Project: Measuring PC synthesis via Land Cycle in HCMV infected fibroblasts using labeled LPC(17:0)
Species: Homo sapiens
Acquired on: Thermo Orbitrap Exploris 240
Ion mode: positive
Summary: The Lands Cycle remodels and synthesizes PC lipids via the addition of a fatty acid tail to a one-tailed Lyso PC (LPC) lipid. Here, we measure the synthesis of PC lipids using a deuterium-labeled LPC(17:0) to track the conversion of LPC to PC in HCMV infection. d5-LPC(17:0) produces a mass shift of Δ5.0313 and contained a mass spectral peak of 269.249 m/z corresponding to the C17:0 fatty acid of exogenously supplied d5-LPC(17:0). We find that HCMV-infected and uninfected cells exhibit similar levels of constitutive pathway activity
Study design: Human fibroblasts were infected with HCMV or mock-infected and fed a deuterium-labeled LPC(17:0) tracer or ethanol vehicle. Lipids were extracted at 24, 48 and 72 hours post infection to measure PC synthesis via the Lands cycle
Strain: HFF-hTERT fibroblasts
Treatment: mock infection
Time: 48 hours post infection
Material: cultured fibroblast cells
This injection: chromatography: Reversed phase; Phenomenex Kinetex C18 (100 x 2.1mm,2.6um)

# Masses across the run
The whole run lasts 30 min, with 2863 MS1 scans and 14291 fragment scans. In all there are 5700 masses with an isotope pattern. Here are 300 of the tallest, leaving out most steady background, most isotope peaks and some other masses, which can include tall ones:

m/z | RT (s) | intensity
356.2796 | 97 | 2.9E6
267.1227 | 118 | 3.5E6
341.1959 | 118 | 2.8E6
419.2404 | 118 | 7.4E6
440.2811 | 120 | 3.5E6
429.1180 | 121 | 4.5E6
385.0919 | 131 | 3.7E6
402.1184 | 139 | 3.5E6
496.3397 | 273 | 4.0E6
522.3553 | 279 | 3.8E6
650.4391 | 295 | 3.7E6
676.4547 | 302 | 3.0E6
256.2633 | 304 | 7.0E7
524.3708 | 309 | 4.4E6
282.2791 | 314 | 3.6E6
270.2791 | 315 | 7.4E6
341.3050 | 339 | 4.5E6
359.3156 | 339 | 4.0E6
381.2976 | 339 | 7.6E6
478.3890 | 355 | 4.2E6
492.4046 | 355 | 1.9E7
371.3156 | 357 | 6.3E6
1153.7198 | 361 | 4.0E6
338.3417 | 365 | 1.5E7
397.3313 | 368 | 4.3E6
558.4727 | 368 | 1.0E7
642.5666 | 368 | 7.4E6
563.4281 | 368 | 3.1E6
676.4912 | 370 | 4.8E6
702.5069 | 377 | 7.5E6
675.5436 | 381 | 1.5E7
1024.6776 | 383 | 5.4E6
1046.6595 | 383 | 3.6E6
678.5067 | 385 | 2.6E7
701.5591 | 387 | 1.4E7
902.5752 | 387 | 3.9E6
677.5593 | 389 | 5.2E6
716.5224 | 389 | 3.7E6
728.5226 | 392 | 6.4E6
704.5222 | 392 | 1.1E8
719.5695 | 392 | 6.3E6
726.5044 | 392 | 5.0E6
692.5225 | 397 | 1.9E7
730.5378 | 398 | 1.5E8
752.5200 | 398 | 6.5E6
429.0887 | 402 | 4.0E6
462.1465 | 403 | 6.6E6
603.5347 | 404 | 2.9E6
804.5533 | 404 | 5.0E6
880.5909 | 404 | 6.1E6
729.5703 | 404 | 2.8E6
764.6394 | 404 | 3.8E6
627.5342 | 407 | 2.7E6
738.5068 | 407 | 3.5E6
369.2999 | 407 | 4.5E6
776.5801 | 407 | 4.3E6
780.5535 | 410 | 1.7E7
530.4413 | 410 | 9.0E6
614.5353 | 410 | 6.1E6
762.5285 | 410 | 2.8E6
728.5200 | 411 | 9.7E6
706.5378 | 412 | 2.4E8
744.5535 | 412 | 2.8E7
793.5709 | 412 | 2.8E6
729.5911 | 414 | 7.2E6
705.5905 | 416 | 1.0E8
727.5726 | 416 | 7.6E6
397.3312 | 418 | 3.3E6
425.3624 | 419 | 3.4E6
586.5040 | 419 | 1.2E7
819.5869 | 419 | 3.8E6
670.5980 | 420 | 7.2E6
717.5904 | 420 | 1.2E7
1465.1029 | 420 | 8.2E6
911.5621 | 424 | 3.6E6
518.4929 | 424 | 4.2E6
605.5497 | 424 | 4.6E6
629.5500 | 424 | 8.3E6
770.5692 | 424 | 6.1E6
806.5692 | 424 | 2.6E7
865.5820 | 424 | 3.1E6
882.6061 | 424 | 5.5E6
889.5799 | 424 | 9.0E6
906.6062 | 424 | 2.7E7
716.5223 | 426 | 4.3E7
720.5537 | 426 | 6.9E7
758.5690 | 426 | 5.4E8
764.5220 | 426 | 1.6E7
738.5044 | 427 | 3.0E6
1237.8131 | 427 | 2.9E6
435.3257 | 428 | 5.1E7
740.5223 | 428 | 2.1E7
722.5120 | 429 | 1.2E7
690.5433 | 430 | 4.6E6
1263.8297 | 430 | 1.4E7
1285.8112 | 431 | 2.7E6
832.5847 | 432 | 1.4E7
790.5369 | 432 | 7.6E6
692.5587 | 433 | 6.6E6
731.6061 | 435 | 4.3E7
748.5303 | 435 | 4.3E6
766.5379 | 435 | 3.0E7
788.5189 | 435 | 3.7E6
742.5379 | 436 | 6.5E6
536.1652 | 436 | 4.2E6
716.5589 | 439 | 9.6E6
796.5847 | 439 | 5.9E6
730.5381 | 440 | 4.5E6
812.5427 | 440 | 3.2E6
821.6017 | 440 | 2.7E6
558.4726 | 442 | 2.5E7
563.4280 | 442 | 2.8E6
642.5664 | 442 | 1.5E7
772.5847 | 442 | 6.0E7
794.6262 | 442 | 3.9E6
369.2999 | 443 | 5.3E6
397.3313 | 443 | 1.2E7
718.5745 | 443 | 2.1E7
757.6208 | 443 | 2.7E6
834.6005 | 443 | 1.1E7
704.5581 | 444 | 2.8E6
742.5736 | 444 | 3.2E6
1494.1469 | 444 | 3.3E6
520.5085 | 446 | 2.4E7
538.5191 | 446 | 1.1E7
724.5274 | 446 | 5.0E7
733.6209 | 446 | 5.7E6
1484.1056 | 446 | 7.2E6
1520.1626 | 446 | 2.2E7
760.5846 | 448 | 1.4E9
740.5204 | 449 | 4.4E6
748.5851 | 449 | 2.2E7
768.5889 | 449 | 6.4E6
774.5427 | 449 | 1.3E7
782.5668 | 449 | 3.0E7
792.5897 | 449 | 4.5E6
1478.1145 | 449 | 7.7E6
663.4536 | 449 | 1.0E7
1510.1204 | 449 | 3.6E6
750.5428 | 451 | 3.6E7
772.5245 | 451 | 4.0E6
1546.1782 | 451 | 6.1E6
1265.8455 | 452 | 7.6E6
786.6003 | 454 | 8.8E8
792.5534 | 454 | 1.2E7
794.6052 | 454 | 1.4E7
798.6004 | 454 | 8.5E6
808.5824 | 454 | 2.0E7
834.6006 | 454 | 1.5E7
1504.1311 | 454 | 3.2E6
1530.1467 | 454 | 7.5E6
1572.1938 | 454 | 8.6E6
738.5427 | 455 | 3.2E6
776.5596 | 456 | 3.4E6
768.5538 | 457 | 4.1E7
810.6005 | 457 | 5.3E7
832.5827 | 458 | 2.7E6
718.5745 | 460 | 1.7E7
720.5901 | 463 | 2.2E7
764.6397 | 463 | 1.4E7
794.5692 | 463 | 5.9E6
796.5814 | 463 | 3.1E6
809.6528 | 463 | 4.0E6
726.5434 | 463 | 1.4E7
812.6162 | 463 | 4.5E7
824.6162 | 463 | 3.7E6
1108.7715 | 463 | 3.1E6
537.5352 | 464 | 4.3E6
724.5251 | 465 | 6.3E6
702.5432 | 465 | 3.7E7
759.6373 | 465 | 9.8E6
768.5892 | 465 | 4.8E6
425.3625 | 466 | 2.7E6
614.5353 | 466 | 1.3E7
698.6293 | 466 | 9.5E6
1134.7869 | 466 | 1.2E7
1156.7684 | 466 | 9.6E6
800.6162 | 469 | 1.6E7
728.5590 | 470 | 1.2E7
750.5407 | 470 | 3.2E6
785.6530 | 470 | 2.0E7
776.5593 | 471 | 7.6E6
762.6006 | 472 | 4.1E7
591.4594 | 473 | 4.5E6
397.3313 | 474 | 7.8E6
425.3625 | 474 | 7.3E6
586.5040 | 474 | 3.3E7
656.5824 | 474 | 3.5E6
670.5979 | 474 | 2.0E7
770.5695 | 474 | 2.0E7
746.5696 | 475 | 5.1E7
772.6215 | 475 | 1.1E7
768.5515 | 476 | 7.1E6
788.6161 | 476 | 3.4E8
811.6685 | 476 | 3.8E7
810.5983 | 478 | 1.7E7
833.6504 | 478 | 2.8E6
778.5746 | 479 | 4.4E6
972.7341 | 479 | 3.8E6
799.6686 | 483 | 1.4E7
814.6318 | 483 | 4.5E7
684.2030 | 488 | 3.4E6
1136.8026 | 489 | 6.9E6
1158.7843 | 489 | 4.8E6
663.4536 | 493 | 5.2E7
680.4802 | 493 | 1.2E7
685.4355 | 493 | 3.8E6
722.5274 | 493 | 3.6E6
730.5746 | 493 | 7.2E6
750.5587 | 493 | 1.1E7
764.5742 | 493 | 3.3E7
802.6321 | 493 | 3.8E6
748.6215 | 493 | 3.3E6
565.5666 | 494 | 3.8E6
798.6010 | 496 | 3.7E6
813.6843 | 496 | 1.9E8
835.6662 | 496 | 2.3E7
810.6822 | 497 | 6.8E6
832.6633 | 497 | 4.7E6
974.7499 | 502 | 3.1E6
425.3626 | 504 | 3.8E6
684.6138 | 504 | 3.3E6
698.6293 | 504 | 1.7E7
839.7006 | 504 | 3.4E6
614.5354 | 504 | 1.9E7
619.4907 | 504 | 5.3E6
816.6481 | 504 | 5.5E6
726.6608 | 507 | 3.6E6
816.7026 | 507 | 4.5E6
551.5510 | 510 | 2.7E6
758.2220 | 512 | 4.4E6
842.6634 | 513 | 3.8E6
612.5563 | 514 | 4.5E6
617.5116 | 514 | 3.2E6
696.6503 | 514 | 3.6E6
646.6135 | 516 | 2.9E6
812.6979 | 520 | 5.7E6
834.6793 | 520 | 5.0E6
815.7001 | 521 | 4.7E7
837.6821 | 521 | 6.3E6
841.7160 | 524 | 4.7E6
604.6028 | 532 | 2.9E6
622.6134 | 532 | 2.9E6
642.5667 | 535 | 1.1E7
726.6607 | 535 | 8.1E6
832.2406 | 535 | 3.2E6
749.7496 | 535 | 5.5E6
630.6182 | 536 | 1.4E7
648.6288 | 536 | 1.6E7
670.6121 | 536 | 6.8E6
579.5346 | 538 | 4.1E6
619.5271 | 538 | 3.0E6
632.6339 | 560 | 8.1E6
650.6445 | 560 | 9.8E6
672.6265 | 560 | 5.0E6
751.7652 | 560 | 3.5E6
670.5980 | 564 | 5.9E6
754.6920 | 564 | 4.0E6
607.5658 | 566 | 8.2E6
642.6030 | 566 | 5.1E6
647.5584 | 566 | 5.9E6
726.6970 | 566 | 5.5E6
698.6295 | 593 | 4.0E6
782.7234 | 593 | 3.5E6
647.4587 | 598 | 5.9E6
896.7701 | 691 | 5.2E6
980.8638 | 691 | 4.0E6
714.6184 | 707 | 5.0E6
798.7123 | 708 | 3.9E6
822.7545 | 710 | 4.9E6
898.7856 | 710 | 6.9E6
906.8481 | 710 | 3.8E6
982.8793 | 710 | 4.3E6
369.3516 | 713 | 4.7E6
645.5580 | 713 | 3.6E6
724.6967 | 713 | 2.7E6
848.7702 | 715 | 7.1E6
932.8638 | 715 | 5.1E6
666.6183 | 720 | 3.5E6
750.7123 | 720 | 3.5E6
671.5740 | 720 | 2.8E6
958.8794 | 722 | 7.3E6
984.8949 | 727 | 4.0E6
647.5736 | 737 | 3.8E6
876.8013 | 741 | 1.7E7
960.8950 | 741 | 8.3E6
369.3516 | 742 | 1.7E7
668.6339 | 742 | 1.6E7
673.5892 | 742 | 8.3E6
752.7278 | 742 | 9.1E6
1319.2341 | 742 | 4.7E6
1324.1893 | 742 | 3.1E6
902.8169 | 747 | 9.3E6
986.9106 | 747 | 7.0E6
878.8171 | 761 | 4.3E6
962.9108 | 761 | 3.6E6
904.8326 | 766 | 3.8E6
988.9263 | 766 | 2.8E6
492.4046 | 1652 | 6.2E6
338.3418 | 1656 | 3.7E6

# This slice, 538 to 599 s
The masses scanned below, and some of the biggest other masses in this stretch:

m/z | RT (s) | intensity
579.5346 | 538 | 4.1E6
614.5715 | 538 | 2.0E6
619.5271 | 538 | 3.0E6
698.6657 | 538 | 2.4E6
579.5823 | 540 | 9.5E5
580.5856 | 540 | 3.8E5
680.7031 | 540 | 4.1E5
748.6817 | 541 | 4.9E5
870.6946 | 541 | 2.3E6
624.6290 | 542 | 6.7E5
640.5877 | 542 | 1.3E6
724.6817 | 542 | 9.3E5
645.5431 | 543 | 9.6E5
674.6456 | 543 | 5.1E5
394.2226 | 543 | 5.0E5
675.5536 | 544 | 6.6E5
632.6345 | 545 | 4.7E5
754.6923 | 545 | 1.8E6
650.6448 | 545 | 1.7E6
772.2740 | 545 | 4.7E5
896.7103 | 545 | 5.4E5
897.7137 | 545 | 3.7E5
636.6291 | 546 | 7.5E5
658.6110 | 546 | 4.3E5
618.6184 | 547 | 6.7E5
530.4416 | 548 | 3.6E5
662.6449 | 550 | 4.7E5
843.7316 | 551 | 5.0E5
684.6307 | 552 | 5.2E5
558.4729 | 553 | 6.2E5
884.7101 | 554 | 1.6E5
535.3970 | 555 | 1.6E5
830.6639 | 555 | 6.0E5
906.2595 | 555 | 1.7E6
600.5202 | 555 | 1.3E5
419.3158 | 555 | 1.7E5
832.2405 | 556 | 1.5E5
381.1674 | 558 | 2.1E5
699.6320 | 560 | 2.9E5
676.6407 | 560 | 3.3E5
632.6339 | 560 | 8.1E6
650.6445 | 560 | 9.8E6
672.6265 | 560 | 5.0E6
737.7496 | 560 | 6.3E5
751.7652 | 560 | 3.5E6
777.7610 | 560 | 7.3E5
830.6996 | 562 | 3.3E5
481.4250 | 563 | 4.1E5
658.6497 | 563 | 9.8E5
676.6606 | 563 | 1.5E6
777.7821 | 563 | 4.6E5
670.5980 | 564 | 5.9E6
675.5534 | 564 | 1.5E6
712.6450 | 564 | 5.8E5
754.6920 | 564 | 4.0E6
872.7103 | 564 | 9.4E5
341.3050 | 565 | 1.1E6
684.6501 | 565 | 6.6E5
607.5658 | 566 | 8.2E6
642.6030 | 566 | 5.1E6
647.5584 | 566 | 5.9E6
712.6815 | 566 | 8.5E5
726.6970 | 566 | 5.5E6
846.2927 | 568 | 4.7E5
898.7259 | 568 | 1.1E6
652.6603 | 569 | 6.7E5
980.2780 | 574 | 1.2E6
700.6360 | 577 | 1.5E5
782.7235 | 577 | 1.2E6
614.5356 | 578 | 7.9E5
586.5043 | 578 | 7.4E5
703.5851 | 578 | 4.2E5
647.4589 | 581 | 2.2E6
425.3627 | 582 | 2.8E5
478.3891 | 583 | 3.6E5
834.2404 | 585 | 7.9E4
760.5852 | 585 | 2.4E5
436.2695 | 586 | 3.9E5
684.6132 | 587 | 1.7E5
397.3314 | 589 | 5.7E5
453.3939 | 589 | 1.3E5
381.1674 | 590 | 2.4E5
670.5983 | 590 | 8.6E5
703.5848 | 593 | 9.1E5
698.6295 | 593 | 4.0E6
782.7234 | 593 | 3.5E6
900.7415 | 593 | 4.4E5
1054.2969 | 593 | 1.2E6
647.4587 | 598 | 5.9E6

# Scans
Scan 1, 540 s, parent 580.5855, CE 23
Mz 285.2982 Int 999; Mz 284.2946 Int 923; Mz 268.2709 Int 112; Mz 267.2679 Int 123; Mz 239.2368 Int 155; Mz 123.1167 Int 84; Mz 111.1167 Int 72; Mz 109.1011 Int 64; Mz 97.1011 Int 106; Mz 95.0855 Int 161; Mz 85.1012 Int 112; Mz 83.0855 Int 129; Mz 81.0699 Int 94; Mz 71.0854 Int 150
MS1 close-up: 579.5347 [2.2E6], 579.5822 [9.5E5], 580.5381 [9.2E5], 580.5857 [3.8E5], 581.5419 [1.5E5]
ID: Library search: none. Formula: undetermined. The spectrum may be mixed.

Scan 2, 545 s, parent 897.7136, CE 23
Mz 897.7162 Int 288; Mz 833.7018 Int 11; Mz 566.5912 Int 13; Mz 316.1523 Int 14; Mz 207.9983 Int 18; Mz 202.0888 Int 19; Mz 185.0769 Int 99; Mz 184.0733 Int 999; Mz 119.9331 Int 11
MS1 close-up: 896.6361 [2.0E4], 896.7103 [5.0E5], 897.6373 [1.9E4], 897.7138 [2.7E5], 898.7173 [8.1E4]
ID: Probably PC 44:3, C52H98NO8P, as [M+H]+. The selected precursor is its M+1 isotope peak.

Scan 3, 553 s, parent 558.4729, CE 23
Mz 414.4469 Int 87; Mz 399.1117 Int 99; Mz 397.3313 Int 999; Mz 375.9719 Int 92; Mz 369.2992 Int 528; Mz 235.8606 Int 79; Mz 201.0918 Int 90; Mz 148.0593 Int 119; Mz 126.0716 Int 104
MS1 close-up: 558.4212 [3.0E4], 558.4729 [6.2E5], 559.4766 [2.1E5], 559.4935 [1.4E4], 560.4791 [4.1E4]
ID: Best ion formula, uncertain: C32H64NO6+.
Fragment ions: m/z 397.3313 C24H45O4+ (loss of C8H19NO2) | m/z 369.2992 C22H41O4+ (loss of C10H23NO2) | m/z 201.0918 C13H13O2+

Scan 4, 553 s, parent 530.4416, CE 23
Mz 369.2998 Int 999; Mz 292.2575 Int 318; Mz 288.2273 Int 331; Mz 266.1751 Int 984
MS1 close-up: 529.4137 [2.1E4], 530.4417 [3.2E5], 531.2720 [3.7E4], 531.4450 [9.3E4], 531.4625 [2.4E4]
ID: Best ion formula, uncertain: C30H60NO6+.
Fragment ions: m/z 369.2998 C22H41O4+ (loss of C8H19NO2) | m/z 266.1751 C15H24NO3+

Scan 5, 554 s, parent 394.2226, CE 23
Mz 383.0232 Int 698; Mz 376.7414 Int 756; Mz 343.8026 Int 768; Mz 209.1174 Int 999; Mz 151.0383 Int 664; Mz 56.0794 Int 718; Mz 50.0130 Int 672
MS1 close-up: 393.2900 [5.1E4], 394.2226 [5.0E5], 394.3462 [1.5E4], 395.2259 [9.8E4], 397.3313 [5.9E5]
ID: Best ion formula, uncertain: C21H32NO6+. This ion alone may not settle the call.

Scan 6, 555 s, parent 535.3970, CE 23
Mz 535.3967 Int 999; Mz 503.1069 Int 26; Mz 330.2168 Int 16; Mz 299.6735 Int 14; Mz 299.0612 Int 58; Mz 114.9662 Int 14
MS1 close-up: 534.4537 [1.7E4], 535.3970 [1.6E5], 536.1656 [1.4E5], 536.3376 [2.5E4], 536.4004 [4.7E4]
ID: Best ion formula, uncertain: C30H56NaO6+. This ion alone may not settle the call.

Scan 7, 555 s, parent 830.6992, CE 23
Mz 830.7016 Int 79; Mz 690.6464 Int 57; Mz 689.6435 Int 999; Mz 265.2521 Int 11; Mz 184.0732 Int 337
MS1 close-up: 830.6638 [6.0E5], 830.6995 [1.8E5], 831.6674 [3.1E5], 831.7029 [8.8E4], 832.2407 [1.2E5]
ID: Probably PC O-40:1, C48H96NO7P, as [M+H]+. A better scan would help confirm this. The spectrum may be mixed.
Fragment ions: m/z 830.7016 precursor | m/z 689.6435 C45H85O4+ | m/z 184.0732 C5H15NO4P+

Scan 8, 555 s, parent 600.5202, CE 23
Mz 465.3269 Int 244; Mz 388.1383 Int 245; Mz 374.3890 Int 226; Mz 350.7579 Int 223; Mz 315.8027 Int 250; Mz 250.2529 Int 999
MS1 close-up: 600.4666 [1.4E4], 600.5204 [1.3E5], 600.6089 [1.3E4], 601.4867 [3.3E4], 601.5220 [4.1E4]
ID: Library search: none. Candidate ion formulas, none certain: C35H70NO6+, score 0.09.

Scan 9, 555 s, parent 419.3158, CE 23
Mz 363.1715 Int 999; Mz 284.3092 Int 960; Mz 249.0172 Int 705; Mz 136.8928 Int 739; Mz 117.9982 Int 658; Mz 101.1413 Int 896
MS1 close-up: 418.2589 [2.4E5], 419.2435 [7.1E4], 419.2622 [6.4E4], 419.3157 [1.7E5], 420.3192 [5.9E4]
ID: Best ion formula, uncertain: C26H43O4+. A better scan would help confirm this. Some main peaks are unassigned, so the spectrum may be mixed.

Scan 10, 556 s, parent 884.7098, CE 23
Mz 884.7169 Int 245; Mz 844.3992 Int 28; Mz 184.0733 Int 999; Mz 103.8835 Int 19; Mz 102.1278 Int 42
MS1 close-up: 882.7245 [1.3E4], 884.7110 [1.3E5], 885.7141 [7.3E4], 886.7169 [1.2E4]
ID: Best ion formula, uncertain: C51H99NO8P+. Class: Glycerophospholipids.
Fragment ions: m/z 884.7169 precursor | m/z 184.0733 C5H15NO4P+ | m/z 102.1278 C6H16N+

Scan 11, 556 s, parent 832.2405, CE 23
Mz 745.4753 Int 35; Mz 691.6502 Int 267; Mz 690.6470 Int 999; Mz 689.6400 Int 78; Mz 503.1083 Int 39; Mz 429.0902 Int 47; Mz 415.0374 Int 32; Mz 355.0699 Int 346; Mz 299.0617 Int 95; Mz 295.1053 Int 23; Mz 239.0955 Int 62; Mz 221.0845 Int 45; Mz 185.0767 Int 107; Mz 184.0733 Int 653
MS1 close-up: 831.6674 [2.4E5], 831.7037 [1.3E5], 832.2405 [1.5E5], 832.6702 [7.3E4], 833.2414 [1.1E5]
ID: Likely siloxane background ion. A better scan would help confirm this. The spectrum may be mixed.

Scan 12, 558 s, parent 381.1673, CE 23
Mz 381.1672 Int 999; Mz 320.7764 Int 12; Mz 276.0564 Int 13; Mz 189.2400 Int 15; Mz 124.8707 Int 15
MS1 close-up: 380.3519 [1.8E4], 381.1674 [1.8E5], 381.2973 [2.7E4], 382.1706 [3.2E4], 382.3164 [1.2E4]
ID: Best ion formula, uncertain: C21H26NaO5+. This ion alone may not settle the call.

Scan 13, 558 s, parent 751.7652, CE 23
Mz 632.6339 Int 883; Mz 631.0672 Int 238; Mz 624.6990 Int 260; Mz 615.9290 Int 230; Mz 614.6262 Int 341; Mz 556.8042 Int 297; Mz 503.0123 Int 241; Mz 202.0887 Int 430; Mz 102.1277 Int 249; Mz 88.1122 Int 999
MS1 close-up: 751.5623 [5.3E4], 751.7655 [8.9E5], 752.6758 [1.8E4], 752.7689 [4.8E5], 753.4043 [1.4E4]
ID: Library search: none. Formula: undetermined.

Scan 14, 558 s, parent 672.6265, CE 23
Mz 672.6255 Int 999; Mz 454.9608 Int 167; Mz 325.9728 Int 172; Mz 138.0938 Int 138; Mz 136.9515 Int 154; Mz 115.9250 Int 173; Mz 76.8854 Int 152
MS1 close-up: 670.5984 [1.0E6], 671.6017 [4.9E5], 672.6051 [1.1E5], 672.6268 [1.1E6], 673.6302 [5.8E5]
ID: Likely inorganic or metal-containing ion.

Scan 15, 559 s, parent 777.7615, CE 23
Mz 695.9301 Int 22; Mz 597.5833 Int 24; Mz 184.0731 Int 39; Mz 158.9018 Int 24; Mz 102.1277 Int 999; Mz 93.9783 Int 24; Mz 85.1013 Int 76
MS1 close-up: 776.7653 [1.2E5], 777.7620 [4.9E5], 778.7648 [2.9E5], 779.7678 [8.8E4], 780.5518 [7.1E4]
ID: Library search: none. Formula: undetermined.

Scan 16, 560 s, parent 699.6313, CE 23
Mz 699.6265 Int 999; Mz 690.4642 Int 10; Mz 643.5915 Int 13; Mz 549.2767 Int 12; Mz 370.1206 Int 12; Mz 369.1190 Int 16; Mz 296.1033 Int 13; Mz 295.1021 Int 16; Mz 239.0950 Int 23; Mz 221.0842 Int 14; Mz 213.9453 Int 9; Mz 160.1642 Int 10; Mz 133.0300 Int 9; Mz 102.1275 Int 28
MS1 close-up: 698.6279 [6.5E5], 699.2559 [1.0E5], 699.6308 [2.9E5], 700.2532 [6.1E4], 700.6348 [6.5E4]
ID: Best ion formula, uncertain: C42H84NO6+. The selected precursor is its M+1 isotope peak.

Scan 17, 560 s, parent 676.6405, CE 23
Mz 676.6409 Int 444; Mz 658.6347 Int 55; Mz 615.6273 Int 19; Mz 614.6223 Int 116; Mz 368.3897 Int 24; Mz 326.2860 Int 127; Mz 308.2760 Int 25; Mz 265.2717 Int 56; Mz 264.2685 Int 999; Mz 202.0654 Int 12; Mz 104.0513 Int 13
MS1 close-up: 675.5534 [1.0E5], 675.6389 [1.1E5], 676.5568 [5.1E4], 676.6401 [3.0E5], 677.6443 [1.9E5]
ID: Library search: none. Candidate ion formulas, none certain: C47H82NO+, score 0.24.

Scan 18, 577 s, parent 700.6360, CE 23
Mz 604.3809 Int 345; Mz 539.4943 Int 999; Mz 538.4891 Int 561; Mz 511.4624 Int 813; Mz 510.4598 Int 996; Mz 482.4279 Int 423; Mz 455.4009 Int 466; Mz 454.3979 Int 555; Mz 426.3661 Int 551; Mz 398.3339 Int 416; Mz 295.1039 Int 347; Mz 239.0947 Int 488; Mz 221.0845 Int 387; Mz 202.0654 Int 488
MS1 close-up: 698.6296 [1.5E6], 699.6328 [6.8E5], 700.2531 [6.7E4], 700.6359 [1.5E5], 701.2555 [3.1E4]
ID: Best ion formula, uncertain: C42H84NO6+. The selected precursor is its M+2 isotope peak.

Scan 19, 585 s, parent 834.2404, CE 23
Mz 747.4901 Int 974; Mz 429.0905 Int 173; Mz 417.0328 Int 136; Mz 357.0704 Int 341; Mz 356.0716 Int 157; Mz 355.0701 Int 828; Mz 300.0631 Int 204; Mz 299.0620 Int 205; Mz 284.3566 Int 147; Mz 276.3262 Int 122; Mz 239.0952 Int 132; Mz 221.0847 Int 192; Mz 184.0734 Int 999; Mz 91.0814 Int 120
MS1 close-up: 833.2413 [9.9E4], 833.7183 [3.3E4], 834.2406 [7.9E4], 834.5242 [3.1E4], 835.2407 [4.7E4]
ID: Likely siloxane background ion. The spectrum may be mixed.

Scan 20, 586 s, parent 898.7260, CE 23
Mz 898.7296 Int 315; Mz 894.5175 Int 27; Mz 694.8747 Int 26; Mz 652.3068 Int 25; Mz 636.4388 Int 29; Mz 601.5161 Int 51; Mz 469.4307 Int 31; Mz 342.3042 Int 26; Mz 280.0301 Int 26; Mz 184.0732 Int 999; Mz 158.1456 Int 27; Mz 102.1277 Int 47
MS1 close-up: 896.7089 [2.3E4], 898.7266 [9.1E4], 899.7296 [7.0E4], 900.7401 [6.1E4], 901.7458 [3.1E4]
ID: Lipid: PC 44:2 (C52H100NO8P, [M+H]+).
Fragment ions: m/z 898.7296 precursor | m/z 184.0732 C5H15NO4P+ | m/z 102.1277 C6H16N+

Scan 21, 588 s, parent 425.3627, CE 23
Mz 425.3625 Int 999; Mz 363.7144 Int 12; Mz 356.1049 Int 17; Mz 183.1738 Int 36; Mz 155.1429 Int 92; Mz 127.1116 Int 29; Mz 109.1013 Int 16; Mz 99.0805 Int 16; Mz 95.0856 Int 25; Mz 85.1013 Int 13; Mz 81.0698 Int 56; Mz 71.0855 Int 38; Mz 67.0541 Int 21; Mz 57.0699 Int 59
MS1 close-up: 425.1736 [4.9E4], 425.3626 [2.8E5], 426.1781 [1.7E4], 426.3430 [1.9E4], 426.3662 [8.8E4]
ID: Composition C26H49O4+; not identified further. Possibly formed in the source.
Fragment ions: m/z 425.3625 precursor | m/z 183.1738 C12H23O+ | m/z 155.1429 C10H19O+ | m/z 127.1116 C8H15O+ | m/z 109.1013 C8H13+ | m/z 99.0805 C6H11O+ | m/z 95.0856 C7H11+ | m/z 85.1013 C6H13+ | m/z 81.0698 C6H9+ | m/z 71.0855 C5H11+ | m/z 67.0541 C5H7+ | m/z 57.0699 C4H9+

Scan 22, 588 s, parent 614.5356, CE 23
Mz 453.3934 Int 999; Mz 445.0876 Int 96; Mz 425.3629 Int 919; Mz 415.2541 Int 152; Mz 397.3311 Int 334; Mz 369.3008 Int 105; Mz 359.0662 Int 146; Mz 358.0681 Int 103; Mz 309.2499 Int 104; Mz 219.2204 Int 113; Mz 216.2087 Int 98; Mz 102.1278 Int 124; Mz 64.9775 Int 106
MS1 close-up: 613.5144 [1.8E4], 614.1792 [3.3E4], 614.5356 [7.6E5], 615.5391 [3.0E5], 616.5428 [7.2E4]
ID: C36H72NO6+; most likely C36H68O6 as [M+NH4]+. No structure assigned. Class: Glycerolipids.
Fragment ions: m/z 453.3934 C28H53O4+ (loss of C8H19NO2) | m/z 425.3629 C26H49O4+ (loss of C10H23NO2) | m/z 397.3311 C24H45O4+ | m/z 369.3008 C22H41O4+

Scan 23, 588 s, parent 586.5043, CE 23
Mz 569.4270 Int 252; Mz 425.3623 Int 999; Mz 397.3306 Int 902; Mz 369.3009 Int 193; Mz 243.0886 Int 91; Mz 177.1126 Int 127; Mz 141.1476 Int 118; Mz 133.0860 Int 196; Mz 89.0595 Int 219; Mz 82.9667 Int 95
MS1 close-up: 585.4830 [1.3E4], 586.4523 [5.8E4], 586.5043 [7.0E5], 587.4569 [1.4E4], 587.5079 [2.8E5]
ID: Best ion formula, uncertain: C34H68NO6+.
Fragment ions: m/z 425.3623 C26H49O4+ (loss of C8H19NO2) | m/z 397.3306 C24H45O4+ (loss of C10H23NO2)

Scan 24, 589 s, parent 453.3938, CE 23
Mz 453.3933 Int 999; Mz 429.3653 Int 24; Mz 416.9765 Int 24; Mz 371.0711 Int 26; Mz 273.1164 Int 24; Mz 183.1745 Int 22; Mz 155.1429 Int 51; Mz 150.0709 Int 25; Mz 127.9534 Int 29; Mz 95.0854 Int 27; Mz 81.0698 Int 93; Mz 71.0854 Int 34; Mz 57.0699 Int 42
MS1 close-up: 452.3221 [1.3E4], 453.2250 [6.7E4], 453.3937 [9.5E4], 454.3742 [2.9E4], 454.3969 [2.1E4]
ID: Composition C28H53O4+; not identified further.
Fragment ions: m/z 453.3933 precursor | m/z 183.1745 C12H23O+ | m/z 155.1429 C10H19O+ | m/z 95.0854 C7H11+ | m/z 81.0698 C6H9+ | m/z 71.0854 C5H11+ | m/z 57.0699 C4H9+

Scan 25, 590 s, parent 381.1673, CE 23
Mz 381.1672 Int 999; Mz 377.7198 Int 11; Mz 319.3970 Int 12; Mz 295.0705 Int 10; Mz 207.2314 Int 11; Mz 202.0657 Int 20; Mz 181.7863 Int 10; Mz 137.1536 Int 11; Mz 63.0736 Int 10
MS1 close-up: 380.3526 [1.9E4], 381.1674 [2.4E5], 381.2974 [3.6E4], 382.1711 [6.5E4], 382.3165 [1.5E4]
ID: Best ion formula, uncertain: C21H26NaO5+. This ion alone may not settle the call.

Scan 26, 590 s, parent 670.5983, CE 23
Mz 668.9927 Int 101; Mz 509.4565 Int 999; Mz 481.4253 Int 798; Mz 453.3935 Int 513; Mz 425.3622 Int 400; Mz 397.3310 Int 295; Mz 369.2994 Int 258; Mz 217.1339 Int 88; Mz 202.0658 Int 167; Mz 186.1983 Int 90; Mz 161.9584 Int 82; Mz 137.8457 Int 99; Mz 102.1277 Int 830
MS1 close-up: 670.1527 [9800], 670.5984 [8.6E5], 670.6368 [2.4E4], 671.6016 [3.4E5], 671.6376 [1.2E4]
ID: Composition C40H80NO6+; not identified further. Class: Glycerolipids.
Fragment ions: m/z 509.4565 C32H61O4+ (loss of C8H19NO2) | m/z 481.4253 C30H57O4+ (loss of C10H23NO2) | m/z 453.3935 C28H53O4+ | m/z 425.3622 C26H49O4+ | m/z 397.3310 C24H45O4+ | m/z 369.2994 C22H41O4+

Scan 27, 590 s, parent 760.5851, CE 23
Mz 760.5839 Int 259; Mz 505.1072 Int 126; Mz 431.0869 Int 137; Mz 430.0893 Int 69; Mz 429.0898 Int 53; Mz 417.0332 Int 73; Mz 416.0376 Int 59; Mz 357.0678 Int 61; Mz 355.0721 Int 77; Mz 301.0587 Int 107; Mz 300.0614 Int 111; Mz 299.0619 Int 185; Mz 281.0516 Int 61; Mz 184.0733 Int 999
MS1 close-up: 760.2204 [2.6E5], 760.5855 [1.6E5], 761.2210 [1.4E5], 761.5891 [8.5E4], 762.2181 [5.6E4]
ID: C42H83NO8P+; most likely C42H82NO8P as [M+H]+. No structure assigned. Class: Glycerophospholipids.
Fragment ions: m/z 760.5839 precursor | m/z 184.0733 C5H15NO4P+

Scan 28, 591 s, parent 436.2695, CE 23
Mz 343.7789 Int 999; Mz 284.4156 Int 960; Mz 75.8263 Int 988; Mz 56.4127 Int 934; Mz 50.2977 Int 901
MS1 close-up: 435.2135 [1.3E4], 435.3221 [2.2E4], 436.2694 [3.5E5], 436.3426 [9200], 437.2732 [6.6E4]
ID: Best ion formula, uncertain: C24H38NO6+. This ion alone may not settle the call. Some main peaks are unassigned, so the spectrum may be mixed.

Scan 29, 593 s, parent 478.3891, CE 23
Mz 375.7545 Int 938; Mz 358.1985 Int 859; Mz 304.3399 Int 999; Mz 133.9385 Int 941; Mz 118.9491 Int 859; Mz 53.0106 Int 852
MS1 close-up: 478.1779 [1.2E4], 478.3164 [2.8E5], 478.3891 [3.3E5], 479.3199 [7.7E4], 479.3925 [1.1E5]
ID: Best ion formula, uncertain: C29H52NO4+. A better scan would help confirm this. Some main peaks are unassigned, so the spectrum may be mixed.

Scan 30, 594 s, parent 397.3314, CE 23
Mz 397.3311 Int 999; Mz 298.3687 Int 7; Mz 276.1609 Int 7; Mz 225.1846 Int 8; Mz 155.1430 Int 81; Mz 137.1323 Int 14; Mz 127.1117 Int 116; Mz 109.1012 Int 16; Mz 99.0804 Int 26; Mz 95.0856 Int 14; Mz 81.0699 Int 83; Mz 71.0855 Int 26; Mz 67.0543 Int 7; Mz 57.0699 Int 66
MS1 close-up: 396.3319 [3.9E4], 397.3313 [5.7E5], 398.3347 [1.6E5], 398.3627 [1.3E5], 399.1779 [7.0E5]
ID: Composition C24H45O4+; not identified further. Class: Fatty Acyls. Possibly formed in the source.
Fragment ions: m/z 397.3311 precursor | m/z 225.1846 C14H25O2+ (loss of C10H20O2) | m/z 155.1430 C10H19O+ | m/z 137.1323 C10H17+ | m/z 127.1117 C8H15O+ | m/z 109.1012 C8H13+ | m/z 99.0804 C6H11O+ | m/z 95.0856 C7H11+ | m/z 81.0699 C6H9+ | m/z 71.0855 C5H11+ | m/z 67.0543 C5H7+ | m/z 57.0699 C4H9+

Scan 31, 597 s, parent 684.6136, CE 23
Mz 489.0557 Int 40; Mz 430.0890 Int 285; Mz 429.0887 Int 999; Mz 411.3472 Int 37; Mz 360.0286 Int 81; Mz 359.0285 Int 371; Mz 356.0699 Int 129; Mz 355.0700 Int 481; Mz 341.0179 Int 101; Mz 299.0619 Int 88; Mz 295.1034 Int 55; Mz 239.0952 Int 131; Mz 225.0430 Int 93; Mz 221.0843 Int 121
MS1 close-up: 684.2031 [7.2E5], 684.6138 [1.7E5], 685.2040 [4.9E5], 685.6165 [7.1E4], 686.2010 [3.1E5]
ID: Likely siloxane background ion. The spectrum may be mixed.

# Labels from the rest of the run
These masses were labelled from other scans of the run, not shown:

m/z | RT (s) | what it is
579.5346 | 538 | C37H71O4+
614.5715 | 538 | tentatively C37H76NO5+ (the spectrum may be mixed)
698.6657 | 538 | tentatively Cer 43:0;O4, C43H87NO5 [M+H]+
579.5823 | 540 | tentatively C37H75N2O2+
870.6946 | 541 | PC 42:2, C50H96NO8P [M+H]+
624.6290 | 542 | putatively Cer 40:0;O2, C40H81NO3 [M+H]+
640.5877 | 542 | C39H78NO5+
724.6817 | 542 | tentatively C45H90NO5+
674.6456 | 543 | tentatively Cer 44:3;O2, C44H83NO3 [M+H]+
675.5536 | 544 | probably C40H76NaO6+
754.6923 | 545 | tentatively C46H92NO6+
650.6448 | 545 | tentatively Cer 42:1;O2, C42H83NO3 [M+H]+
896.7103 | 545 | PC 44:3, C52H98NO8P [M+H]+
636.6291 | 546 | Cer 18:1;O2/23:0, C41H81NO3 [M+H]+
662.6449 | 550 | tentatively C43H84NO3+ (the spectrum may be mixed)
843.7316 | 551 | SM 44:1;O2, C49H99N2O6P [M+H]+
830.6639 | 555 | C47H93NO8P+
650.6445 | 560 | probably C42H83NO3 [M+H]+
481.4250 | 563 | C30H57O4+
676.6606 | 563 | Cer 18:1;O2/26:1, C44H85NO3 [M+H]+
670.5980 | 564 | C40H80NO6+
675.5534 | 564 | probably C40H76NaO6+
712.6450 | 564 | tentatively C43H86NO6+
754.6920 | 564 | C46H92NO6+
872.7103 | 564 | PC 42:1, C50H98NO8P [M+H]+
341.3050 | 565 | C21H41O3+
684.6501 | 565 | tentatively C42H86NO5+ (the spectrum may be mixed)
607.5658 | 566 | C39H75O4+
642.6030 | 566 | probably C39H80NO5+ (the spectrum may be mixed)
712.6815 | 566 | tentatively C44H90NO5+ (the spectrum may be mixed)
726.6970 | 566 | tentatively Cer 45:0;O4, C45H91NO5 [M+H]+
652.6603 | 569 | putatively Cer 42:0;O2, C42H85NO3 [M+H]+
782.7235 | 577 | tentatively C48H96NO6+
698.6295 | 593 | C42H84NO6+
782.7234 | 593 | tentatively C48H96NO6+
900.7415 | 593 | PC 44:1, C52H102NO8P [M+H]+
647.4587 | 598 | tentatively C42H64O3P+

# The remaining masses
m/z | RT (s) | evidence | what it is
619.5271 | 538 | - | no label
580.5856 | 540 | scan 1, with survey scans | probably an isotope peak of 579.5823
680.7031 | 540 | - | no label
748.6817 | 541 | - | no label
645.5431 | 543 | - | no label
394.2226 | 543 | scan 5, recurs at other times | tentatively C21H32NO6+ (perhaps background, or a peak's tail)
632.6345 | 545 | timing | probably [M+H-H2O]+ of the molecule that gives 650.6448 (tentatively Cer 42:1;O2)
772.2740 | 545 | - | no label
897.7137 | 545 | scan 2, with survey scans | probably an isotope peak of 896.7103
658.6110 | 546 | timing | probably [M+Na]+ of the molecule that gives 636.6291 (Cer 18:1;O2/23:0)
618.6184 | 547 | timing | probably [M+H-H2O]+ of the molecule that gives 636.6291 (Cer 18:1;O2/23:0)
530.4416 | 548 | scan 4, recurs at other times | tentatively C30H60NO6+ (perhaps background, or a peak's tail)
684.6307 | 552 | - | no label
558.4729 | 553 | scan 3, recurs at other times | tentatively C32H64NO6+ (perhaps background, or a peak's tail)
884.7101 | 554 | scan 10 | tentatively C51H99NO8P+
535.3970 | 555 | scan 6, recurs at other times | tentatively C30H56NaO6+ (perhaps background, or a peak's tail)
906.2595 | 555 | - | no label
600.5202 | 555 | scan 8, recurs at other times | no label (perhaps background, or a peak's tail)
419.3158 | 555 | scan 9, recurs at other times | tentatively C26H43O4+ (the spectrum may be mixed) (perhaps background, or a peak's tail)
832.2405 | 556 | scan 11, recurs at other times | probably a siloxane background ion (perhaps background, or a peak's tail)
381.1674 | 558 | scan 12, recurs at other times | tentatively C21H26NaO5+ (perhaps background, or a peak's tail)
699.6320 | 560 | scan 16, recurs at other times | perhaps an isotope peak of C42H84NO6+ (perhaps background, or a peak's tail)
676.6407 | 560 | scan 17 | no label
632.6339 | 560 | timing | probably [M+H-H2O]+ of the molecule that gives 650.6445 (C42H83NO3)
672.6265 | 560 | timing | probably [M+Na]+ of the molecule that gives 650.6445 (C42H83NO3)
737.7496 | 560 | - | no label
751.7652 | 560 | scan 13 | no label
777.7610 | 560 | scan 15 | no label
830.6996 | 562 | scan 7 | likely PC O-40:1, C48H96NO7P [M+H]+ (the spectrum may be mixed)
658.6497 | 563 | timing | probably [M+H-H2O]+ of the molecule that gives 676.6606 (Cer 18:1;O2/26:1)
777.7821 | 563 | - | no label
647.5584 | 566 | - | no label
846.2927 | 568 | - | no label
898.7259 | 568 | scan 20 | PC 44:2, C52H100NO8P [M+H]+
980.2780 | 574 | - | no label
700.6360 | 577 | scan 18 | perhaps an isotope peak of C42H84NO6+
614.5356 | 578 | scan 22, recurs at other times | probably C36H68O6 [M+NH4]+ (perhaps background, or a peak's tail)
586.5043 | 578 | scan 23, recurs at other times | tentatively C34H68NO6+ (perhaps background, or a peak's tail)
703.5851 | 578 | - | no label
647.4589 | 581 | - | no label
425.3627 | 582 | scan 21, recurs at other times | C26H49O4+ (perhaps background, or a peak's tail)
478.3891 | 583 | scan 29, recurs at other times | tentatively C29H52NO4+ (the spectrum may be mixed) (perhaps background, or a peak's tail)
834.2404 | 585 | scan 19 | probably a siloxane background ion
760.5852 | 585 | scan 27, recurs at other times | probably C42H82NO8P [M+H]+ (perhaps background, or a peak's tail)
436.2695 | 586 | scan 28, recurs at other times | tentatively C24H38NO6+ (the spectrum may be mixed) (perhaps background, or a peak's tail)
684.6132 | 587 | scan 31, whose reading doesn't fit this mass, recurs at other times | no label (perhaps background, or a peak's tail)
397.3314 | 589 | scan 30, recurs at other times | C24H45O4+ (perhaps background, or a peak's tail)
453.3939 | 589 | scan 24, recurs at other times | C28H53O4+ (perhaps background, or a peak's tail)
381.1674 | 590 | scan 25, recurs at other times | tentatively C21H26NaO5+ (perhaps background, or a peak's tail)
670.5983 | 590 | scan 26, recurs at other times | C40H80NO6+ (perhaps background, or a peak's tail)
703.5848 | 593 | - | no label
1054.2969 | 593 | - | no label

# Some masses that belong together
- At 545 s, 2 masses probably come from one molecule, tentatively Cer 42:1;O2 (C42H83NO3): 650.6448 [M+H]+ and 632.6345 [M+H-H2O]+.
- At 546 s, 3 masses probably come from one molecule, Cer 18:1;O2/23:0 (C41H81NO3): 636.6291 [M+H]+, 658.6110 [M+Na]+ and 618.6184 [M+H-H2O]+.
- At 560 s, 3 masses probably come from one molecule, C42H83NO3: 650.6445 [M+H]+, 672.6265 [M+Na]+ and 632.6339 [M+H-H2O]+.
- At 563 s, 2 masses probably come from one molecule, Cer 18:1;O2/26:1 (C44H85NO3): 676.6606 [M+H]+ and 658.6497 [M+H-H2O]+.